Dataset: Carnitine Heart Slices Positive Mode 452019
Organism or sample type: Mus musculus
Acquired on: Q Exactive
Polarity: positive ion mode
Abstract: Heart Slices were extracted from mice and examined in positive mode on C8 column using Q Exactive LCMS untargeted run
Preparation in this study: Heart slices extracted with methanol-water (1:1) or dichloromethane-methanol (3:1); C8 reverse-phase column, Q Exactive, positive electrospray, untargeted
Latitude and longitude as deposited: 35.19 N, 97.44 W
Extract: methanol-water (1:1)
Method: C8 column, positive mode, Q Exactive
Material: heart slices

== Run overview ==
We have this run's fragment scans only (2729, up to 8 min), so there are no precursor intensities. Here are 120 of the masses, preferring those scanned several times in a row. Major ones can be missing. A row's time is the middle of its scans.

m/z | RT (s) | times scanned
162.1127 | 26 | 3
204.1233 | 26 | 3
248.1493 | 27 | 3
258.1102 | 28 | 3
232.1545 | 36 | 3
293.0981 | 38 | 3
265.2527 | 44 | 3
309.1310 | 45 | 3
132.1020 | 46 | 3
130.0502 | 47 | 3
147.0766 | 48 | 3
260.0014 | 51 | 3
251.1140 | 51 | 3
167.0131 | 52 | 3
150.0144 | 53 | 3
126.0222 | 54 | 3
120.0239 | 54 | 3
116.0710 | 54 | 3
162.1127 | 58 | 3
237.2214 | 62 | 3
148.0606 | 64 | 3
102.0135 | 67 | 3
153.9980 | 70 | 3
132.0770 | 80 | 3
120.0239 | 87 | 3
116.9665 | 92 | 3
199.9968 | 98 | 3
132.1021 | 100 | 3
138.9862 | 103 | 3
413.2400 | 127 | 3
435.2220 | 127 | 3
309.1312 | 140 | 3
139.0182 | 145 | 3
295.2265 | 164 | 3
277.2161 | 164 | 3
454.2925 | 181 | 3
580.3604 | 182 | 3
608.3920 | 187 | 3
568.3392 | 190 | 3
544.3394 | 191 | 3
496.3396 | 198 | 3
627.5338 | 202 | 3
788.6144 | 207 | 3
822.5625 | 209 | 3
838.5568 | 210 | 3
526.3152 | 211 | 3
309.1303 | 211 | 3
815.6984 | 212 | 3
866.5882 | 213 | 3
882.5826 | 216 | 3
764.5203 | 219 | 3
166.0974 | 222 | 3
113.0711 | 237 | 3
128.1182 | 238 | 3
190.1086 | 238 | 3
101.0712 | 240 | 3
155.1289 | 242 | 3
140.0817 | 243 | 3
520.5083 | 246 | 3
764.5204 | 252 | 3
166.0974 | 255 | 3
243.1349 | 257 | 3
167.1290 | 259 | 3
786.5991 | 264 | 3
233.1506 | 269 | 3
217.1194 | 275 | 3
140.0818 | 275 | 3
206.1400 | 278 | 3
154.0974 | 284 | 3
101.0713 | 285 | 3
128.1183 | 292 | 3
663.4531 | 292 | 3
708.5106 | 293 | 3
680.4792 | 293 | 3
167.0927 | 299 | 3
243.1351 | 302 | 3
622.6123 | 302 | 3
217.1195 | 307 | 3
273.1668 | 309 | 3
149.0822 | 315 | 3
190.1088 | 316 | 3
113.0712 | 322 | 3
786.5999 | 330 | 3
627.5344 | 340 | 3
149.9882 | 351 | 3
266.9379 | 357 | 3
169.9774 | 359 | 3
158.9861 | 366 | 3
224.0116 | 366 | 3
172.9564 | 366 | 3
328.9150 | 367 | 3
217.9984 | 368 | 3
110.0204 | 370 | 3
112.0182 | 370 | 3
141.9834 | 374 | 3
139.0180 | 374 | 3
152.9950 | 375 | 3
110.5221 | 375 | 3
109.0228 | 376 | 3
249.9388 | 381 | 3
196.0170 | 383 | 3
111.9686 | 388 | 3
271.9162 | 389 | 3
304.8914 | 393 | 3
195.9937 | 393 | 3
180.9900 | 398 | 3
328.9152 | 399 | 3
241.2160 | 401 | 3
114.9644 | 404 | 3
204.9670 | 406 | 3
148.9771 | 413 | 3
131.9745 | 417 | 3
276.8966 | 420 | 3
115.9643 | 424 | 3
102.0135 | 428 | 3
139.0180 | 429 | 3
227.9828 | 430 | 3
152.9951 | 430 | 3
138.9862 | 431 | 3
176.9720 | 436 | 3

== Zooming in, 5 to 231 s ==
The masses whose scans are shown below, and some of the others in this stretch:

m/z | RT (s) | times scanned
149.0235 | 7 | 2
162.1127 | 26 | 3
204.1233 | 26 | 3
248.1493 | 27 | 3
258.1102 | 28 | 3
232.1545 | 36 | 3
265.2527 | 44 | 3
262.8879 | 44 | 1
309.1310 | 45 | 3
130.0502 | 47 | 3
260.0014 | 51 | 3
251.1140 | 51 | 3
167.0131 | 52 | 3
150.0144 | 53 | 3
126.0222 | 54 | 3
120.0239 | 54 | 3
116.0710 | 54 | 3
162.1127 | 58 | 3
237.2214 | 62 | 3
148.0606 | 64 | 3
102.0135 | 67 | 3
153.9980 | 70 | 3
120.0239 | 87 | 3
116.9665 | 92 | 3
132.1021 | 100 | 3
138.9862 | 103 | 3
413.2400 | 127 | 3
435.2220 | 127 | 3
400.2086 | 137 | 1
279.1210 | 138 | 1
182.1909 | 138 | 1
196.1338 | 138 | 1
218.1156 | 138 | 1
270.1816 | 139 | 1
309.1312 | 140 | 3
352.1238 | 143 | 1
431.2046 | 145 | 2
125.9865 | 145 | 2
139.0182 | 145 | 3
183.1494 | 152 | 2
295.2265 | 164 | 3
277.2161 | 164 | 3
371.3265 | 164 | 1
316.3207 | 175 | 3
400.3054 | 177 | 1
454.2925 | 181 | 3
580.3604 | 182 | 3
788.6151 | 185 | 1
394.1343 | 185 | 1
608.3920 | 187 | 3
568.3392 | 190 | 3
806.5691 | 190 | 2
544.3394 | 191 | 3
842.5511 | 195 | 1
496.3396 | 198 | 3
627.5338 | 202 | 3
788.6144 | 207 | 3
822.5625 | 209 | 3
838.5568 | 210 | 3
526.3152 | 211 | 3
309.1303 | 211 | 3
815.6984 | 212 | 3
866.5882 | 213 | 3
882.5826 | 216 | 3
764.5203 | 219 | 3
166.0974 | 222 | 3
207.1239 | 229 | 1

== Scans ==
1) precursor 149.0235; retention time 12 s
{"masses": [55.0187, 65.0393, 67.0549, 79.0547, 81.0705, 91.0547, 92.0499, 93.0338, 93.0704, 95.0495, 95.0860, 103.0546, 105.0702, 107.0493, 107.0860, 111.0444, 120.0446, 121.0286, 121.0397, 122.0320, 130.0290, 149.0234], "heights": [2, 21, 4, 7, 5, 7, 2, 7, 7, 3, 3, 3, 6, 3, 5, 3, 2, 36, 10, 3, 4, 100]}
Ion formula C8H5O3+; adduct and structure open. May be an in-source fragment. (p = 1.00).
Annotated peaks:
65.0393 = C5H5+
93.0338 = C6H5O+
121.0286 = C7H5O2+
149.0234 = C8H5O3+ (precursor)

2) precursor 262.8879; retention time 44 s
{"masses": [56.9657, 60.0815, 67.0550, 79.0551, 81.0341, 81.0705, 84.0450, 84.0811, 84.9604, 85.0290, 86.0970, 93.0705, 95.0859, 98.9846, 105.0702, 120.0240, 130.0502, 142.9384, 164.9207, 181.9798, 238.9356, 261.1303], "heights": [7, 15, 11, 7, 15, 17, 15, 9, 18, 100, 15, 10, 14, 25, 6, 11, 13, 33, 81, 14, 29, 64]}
By mass alone: 60.0815 C3H10N+. No formula scored well. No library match.

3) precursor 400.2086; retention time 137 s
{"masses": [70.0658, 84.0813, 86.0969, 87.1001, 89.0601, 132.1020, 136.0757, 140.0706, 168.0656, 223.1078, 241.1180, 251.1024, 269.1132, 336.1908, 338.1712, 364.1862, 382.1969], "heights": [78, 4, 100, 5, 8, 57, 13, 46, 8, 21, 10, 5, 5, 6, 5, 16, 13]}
By mass alone: 89.0601 C4H9O2+, 86.0969 C5H12N+, 70.0658 C4H8N+. Candidate ion formulas, none certain: C18H30N3O7+ 0.14. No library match.

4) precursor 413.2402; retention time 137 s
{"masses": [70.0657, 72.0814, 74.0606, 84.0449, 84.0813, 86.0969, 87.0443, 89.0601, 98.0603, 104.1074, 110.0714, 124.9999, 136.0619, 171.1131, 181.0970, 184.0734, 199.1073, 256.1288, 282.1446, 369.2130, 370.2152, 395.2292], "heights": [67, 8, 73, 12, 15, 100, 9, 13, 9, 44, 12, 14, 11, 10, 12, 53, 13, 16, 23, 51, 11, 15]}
By mass alone: 110.0714 C5H8N3+, 104.1074 C5H14NO+, 98.0603 C5H8NO+, 89.0601 C4H9O2+, 87.0443 C4H7O2+, 86.0969 C5H12N+, 84.0813 C5H10N+, 84.0449 C4H6NO+, 74.0606 C3H8NO+, 72.0814 C4H10N+, 70.0657 C4H8N+. No formula scored well. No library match.

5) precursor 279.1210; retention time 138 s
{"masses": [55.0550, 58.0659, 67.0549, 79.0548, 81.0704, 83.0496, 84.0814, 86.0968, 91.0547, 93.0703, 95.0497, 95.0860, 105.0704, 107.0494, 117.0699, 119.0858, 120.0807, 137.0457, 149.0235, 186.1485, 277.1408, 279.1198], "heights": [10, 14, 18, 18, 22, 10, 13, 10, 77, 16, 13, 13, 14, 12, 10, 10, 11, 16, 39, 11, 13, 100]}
Precursor loses C6H10O5 to 117.0699. By mass alone: 120.0807 C8H10N+, 119.0858 C9H11+, 117.0699 C9H9+, 107.0494 C7H7O+, 105.0704 C8H9+, 95.0860 C7H11+, 95.0497 C6H7O+, 93.0703 C7H9+, 91.0547 C7H7+, 86.0968 C5H12N+, 84.0814 C5H10N+, 83.0496 C5H7O+, 81.0704 C6H9+, 79.0548 C6H7+, 67.0549 C5H7+, 58.0659 C3H8N+, 55.0550 C4H7+. No formula scored well. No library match.

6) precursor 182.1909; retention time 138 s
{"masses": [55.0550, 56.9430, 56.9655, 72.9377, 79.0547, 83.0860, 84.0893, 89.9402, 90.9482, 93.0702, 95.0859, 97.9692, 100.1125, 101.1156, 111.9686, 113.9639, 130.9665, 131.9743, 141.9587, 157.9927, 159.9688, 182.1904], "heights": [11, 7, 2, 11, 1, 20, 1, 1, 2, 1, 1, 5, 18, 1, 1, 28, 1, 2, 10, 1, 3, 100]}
Ion formula C12H24N+; adduct and structure open.

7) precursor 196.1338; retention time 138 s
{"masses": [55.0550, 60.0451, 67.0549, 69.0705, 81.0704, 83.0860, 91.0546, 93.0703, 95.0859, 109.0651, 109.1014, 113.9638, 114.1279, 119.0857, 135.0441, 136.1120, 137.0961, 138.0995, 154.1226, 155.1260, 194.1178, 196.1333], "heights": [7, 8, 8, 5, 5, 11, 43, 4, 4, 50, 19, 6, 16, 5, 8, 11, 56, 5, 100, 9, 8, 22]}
Ion formula C11H18NO2+; adduct and structure open. (p = 1.00).
Annotated peaks:
55.0550 = C4H7+
60.0451 = C2H6NO+
67.0549 = C5H7+
69.0705 = C5H9+
81.0704 = C6H9+
83.0860 = C6H11+
91.0546 = C7H7+
93.0703 = C7H9+
95.0859 = C7H11+
109.0651 = C7H9O+
109.1014 = C8H13+
114.1279 = C7H16N+
119.0857 = C9H11+
136.1120 = C9H14N+
137.0961 = C9H13O+
154.1226 = C9H16NO+
196.1333 = C11H18NO2+ (precursor)

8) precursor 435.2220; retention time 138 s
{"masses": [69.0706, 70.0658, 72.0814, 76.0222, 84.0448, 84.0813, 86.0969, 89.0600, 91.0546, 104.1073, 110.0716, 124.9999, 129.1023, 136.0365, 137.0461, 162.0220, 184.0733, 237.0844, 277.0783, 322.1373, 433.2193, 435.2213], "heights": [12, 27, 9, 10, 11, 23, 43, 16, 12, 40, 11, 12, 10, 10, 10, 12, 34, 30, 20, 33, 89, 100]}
By mass alone: 110.0716 C5H8N3+, 104.1073 C5H14NO+, 91.0546 C7H7+, 89.0600 C4H9O2+, 86.0969 C5H12N+, 84.0813 C5H10N+, 84.0448 C4H6NO+, 72.0814 C4H10N+, 70.0658 C4H8N+, 69.0706 C5H9+. No formula scored well. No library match.

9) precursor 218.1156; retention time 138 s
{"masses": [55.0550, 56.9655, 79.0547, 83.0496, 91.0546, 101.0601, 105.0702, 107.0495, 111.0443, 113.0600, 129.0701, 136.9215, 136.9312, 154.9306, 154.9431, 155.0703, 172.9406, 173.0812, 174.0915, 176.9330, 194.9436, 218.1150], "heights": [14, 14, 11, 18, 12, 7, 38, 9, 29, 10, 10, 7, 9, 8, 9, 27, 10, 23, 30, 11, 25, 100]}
Ion formula C11H17NNaO2+; adduct and structure open. This ion alone may not settle the call. (p = 0.95).
Annotated peaks:
55.0550 = C4H7+
79.0547 = C6H7+
83.0496 = C5H7O+
91.0546 = C7H7+
101.0601 = C5H9O2+
105.0702 = C8H9+
107.0495 = C7H7O+
111.0443 = C6H7O2+
113.0600 = C6H9O2+
129.0701 = C10H9+
173.0812 = C9H12NNaO+•
218.1150 = C11H17NNaO2+ (precursor)

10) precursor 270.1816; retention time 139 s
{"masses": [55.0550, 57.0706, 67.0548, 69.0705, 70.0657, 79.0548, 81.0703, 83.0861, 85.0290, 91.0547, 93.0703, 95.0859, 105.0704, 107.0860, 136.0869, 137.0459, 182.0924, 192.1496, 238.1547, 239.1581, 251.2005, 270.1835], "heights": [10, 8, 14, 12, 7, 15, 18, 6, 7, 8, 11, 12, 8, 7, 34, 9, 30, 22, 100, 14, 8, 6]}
By mass alone: 136.0869 C7H10N3+, 107.0860 C8H11+, 105.0704 C8H9+, 95.0859 C7H11+, 93.0703 C7H9+, 91.0547 C7H7+, 85.0290 C4H5O2+, 83.0861 C6H11+, 81.0703 C6H9+, 79.0548 C6H7+, 70.0657 C4H8N+, 69.0705 C5H9+, 67.0548 C5H7+, 57.0706 C4H9+, 55.0550 C4H7+. Candidate ion formulas, none certain: C13H24N3O3+ 0.12. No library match.

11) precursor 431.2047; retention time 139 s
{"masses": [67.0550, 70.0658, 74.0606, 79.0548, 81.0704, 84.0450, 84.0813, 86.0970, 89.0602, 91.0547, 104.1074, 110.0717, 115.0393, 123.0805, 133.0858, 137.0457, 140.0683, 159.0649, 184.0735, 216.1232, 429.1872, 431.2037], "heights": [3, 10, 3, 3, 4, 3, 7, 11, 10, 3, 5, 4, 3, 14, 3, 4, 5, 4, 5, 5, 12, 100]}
By mass alone: 115.0393 C5H7O3+, 110.0717 C5H8N3+, 104.1074 C5H14NO+, 91.0547 C7H7+, 89.0602 C4H9O2+, 86.0970 C5H12N+, 84.0813 C5H10N+, 84.0450 C4H6NO+, 81.0704 C6H9+, 79.0548 C6H7+, 74.0606 C3H8NO+, 70.0658 C4H8N+, 67.0550 C5H7+. No formula scored well. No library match.

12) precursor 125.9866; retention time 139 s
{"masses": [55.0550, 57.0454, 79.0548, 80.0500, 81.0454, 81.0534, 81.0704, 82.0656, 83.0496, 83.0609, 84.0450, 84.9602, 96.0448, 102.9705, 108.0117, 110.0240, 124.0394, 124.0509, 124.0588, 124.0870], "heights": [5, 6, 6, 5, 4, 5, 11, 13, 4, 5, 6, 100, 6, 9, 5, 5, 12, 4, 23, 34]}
No formula scored well. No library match.

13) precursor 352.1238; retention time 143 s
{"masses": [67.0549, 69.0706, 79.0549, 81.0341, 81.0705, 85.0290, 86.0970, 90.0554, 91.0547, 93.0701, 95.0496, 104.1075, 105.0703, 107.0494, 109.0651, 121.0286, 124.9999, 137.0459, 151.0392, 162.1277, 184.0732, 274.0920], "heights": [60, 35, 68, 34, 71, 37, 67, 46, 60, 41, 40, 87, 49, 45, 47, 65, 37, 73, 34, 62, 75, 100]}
Level 4: C13H22NO10+.
Annotated peaks:
67.0549 = C5H7+
69.0706 = C5H9+
79.0549 = C6H7+
81.0341 = C5H5O+
81.0705 = C6H9+
85.0290 = C4H5O2+
86.0970 = C5H12N+
90.0554 = C3H8NO2+
91.0547 = C7H7+
93.0701 = C7H9+
95.0496 = C6H7O+
104.1075 = C5H14NO+
105.0703 = C8H9+
107.0494 = C7H7O+
109.0651 = C7H9O+
121.0286 = C7H5O2+
137.0459 = C4H9O5+
151.0392 = C8H7O3+
162.1277 = C11H16N+
274.0920 = C11H16NO7+

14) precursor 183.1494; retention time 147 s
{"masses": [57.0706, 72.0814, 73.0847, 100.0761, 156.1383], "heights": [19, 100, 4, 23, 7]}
Ion formula C10H19N2O+; adduct and structure open. (p = 1.00).
Annotated peaks:
57.0706 = C4H9+
72.0814 = C4H10N+
100.0761 = C5H10NO+
156.1383 = C9H18NO+

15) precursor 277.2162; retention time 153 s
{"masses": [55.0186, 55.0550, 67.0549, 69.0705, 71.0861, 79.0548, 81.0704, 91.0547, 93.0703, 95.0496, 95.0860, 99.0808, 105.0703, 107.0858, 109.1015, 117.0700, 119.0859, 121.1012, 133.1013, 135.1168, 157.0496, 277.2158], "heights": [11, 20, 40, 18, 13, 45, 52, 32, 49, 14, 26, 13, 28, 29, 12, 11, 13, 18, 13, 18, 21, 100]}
Ion formula C18H29O2+; adduct and structure open. (p = 1.00).
Annotated peaks:
55.0186 = C3H3O+
55.0550 = C4H7+
67.0549 = C5H7+
69.0705 = C5H9+
71.0861 = C5H11+
79.0548 = C6H7+
81.0704 = C6H9+
91.0547 = C7H7+
93.0703 = C7H9+
95.0496 = C6H7O+
95.0860 = C7H11+
99.0808 = C6H11O+
105.0703 = C8H9+
107.0858 = C8H11+
109.1015 = C8H13+
117.0700 = C9H9+
119.0859 = C9H11+
121.1012 = C9H13+
133.1013 = C10H13+
135.1168 = C10H15+
277.2158 = C18H29O2+ (precursor)

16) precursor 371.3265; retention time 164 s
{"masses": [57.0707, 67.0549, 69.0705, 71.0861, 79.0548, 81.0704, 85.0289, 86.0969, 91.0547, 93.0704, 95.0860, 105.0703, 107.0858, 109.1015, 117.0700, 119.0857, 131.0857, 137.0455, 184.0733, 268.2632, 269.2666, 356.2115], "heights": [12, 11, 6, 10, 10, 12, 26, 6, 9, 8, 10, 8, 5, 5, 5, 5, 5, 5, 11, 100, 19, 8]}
Ion formula C21H43N2O3+; adduct and structure open. (p = 0.98).
Annotated peaks:
57.0707 = C4H9+
67.0549 = C5H7+
69.0705 = C5H9+
71.0861 = C5H11+
79.0548 = C6H7+
81.0704 = C6H9+
85.0289 = C4H5O2+
86.0969 = C5H12N+
91.0547 = C7H7+
93.0704 = C7H9+
95.0860 = C7H11+
105.0703 = C8H9+
107.0858 = C8H11+
109.1015 = C8H13+
117.0700 = C9H9+
119.0857 = C9H11+
131.0857 = C10H11+
268.2632 = C17H34NO+

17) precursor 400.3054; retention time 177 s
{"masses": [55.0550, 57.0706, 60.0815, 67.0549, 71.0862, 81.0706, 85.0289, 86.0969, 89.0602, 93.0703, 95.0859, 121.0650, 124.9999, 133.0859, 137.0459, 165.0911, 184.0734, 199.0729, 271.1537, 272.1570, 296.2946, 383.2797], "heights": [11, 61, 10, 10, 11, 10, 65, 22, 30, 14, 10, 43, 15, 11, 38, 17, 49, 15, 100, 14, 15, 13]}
[M+H]+ of CAR 15:1;O, C22H41NO5 (rule-based lipid annotation).
Annotated peaks:
55.0550 = C4H7+
57.0706 = C4H9+
60.0815 = C3H10N+
67.0549 = C5H7+
71.0862 = C5H11+
81.0706 = C6H9+
85.0289 = C4H5O2+
86.0969 = C5H12N+
93.0703 = C7H9+
95.0859 = C7H11+
121.0650 = C8H9O+
137.0459 = C4H9O5+
165.0911 = C10H13O2+
271.1537 = C14H23O5+
296.2946 = C19H38NO+
383.2797 = C22H39O5+

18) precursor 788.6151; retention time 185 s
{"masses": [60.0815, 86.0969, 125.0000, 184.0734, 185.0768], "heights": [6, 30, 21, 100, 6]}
phosphatidylcholine; PC 36:1; C44H86NO8P; [M+H]+.
Annotated peaks:
60.0815 = C3H10N+
86.0969 = C5H12N+
125.0000 = C2H6O4P+
184.0734 = C5H15NO4P+

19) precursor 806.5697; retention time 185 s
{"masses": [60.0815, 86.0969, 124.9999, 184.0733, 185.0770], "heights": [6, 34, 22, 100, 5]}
PC 38:6, C46H80NO8P, [M+H]+; phosphatidylcholine by its class-specific fragments.
Annotated peaks:
60.0815 = C3H10N+
86.0969 = C5H12N+
124.9999 = C2H6O4P+
184.0733 = C5H15NO4P+

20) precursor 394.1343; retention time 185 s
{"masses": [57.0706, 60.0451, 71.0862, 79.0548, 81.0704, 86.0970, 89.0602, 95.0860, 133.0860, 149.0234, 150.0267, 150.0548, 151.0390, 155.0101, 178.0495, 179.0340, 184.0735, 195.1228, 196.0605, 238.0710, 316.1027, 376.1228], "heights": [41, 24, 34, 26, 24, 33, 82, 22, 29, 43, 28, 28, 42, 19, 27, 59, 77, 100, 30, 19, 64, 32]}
Formula only (level 4): ion C15H24NO11+; adduct uncertain.
Annotated peaks:
57.0706 = C4H9+
60.0451 = C2H6NO+
71.0862 = C5H11+
79.0548 = C6H7+
81.0704 = C6H9+
86.0970 = C5H12N+
89.0602 = C4H9O2+
95.0860 = C7H11+
133.0860 = C6H13O3+
149.0234 = C8H5O3+
150.0548 = C8H8NO2+
151.0390 = C8H7O3+
178.0495 = C9H8NO3+
179.0340 = C9H7O4+
195.1228 = C8H19O5+
196.0605 = C9H10NO4+
316.1027 = C13H18NO8+

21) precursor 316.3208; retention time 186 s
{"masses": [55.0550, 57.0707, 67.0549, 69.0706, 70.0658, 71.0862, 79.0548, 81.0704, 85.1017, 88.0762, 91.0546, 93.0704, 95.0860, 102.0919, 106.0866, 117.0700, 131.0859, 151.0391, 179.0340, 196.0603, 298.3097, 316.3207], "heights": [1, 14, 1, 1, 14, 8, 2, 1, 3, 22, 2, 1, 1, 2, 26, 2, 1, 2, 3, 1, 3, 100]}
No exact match. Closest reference: Lauryldiethanolamine, CCCCCCCCCCCCN(CCO)CCO ([M+H]+ 274.2741), shifted by +42.0470 (+C3H6). That gives C19H41NO2 ([M+H]+). Suggests C3H6 more (longer chain). The link is tentative.
Annotated peaks:
55.0550 = C4H7+
57.0707 = C4H9+
69.0706 = C5H9+
70.0658 = C4H8N+
71.0862 = C5H11+
85.1017 = C6H13+
88.0762 = C4H10NO+
102.0919 = C5H12NO+
106.0866 = C4H12NO2+
316.3207 = C19H42NO2+ (precursor)

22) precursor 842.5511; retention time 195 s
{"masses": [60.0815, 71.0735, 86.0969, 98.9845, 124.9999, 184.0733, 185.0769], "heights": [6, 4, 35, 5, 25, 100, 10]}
Ion formula C43H82NNaO11P+; adduct and structure open. This ion alone may not settle the call. (p = 0.91).
Annotated peaks:
60.0815 = C3H10N+
86.0969 = C5H12N+

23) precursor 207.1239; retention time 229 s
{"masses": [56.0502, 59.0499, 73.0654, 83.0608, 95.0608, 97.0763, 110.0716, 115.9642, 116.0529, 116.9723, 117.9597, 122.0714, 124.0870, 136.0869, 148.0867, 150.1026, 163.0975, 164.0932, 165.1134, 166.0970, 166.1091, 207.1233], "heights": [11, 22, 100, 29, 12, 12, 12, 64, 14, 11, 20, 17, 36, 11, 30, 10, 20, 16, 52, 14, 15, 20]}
Ion formula C10H15N4O+; adduct and structure open. This ion alone may not settle the call. (p = 0.92).
Annotated peaks:
56.0502 = C3H6N+
59.0499 = C3H7O+
73.0654 = C4H9O+
83.0608 = C4H7N2+
95.0608 = C5H7N2+
97.0763 = C5H9N2+
110.0716 = C5H8N3+
122.0714 = C6H8N3+
124.0870 = C6H10N3+
136.0869 = C7H10N3+
148.0867 = C8H10N3+
150.1026 = C8H12N3+
163.0975 = C8H11N4+
165.1134 = C8H13N4+
166.0970 = C8H12N3O+
207.1233 = C10H15N4O+ (precursor)

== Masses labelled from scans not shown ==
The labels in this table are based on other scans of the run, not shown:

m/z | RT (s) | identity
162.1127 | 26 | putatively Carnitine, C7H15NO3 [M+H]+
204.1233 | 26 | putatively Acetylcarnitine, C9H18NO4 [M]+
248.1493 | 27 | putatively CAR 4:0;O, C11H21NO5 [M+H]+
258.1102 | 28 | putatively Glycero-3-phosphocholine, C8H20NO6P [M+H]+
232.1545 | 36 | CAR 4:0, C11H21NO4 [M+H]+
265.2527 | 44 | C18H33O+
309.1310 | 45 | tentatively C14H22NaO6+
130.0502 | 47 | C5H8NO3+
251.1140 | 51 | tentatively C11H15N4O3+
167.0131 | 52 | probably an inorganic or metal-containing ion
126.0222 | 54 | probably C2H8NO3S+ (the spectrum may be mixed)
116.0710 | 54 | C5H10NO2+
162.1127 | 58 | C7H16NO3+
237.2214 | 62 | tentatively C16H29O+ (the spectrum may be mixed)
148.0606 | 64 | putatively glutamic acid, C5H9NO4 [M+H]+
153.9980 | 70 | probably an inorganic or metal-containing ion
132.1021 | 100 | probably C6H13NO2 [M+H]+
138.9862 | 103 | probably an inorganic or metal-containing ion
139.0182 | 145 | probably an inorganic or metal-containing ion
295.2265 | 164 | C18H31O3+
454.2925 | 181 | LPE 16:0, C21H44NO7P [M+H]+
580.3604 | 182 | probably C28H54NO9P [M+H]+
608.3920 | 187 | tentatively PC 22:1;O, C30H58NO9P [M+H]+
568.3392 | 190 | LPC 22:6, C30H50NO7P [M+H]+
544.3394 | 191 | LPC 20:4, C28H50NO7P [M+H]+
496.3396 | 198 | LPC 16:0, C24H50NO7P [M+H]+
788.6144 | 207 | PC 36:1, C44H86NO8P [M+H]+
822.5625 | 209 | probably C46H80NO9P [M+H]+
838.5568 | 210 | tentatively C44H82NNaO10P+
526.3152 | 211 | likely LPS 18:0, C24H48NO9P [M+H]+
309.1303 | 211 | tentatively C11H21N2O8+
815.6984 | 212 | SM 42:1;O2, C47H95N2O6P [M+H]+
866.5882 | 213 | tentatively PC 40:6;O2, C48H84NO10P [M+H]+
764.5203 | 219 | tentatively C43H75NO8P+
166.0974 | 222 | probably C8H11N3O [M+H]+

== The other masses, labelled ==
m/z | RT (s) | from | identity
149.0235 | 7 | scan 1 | C8H5O3+
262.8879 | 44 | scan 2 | unlabelled
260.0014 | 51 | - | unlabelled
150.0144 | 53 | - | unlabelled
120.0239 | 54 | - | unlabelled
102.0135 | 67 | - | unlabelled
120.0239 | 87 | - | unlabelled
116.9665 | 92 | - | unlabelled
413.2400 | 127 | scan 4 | unlabelled
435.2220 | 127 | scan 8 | unlabelled
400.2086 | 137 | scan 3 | unlabelled
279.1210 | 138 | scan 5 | unlabelled
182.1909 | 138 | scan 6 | probably C12H24N+
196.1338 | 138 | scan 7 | C11H18NO2+
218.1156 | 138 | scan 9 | probably C11H17NNaO2+
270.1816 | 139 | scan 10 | unlabelled
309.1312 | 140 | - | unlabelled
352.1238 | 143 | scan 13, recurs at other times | C13H22NO10+ (perhaps background, or a peak's tail)
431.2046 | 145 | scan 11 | unlabelled
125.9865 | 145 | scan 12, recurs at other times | unlabelled (perhaps background, or a peak's tail)
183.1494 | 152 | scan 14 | C10H19N2O+
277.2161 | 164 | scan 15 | C18H29O2+
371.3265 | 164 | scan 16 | C21H43N2O3+
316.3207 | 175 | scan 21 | probably C19H41NO2 [M+H]+
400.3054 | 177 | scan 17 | CAR 15:1;O, C22H41NO5 [M+H]+, though it lies in a PEG-type series
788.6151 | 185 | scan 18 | PC 36:1, C44H86NO8P [M+H]+
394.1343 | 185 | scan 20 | C15H24NO11+
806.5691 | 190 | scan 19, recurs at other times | PC 38:6, C46H80NO8P [M+H]+ (perhaps background, or a peak's tail)
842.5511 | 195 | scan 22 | probably C43H82NNaO11P+
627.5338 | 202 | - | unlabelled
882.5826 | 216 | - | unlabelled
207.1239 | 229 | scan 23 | probably C10H15N4O+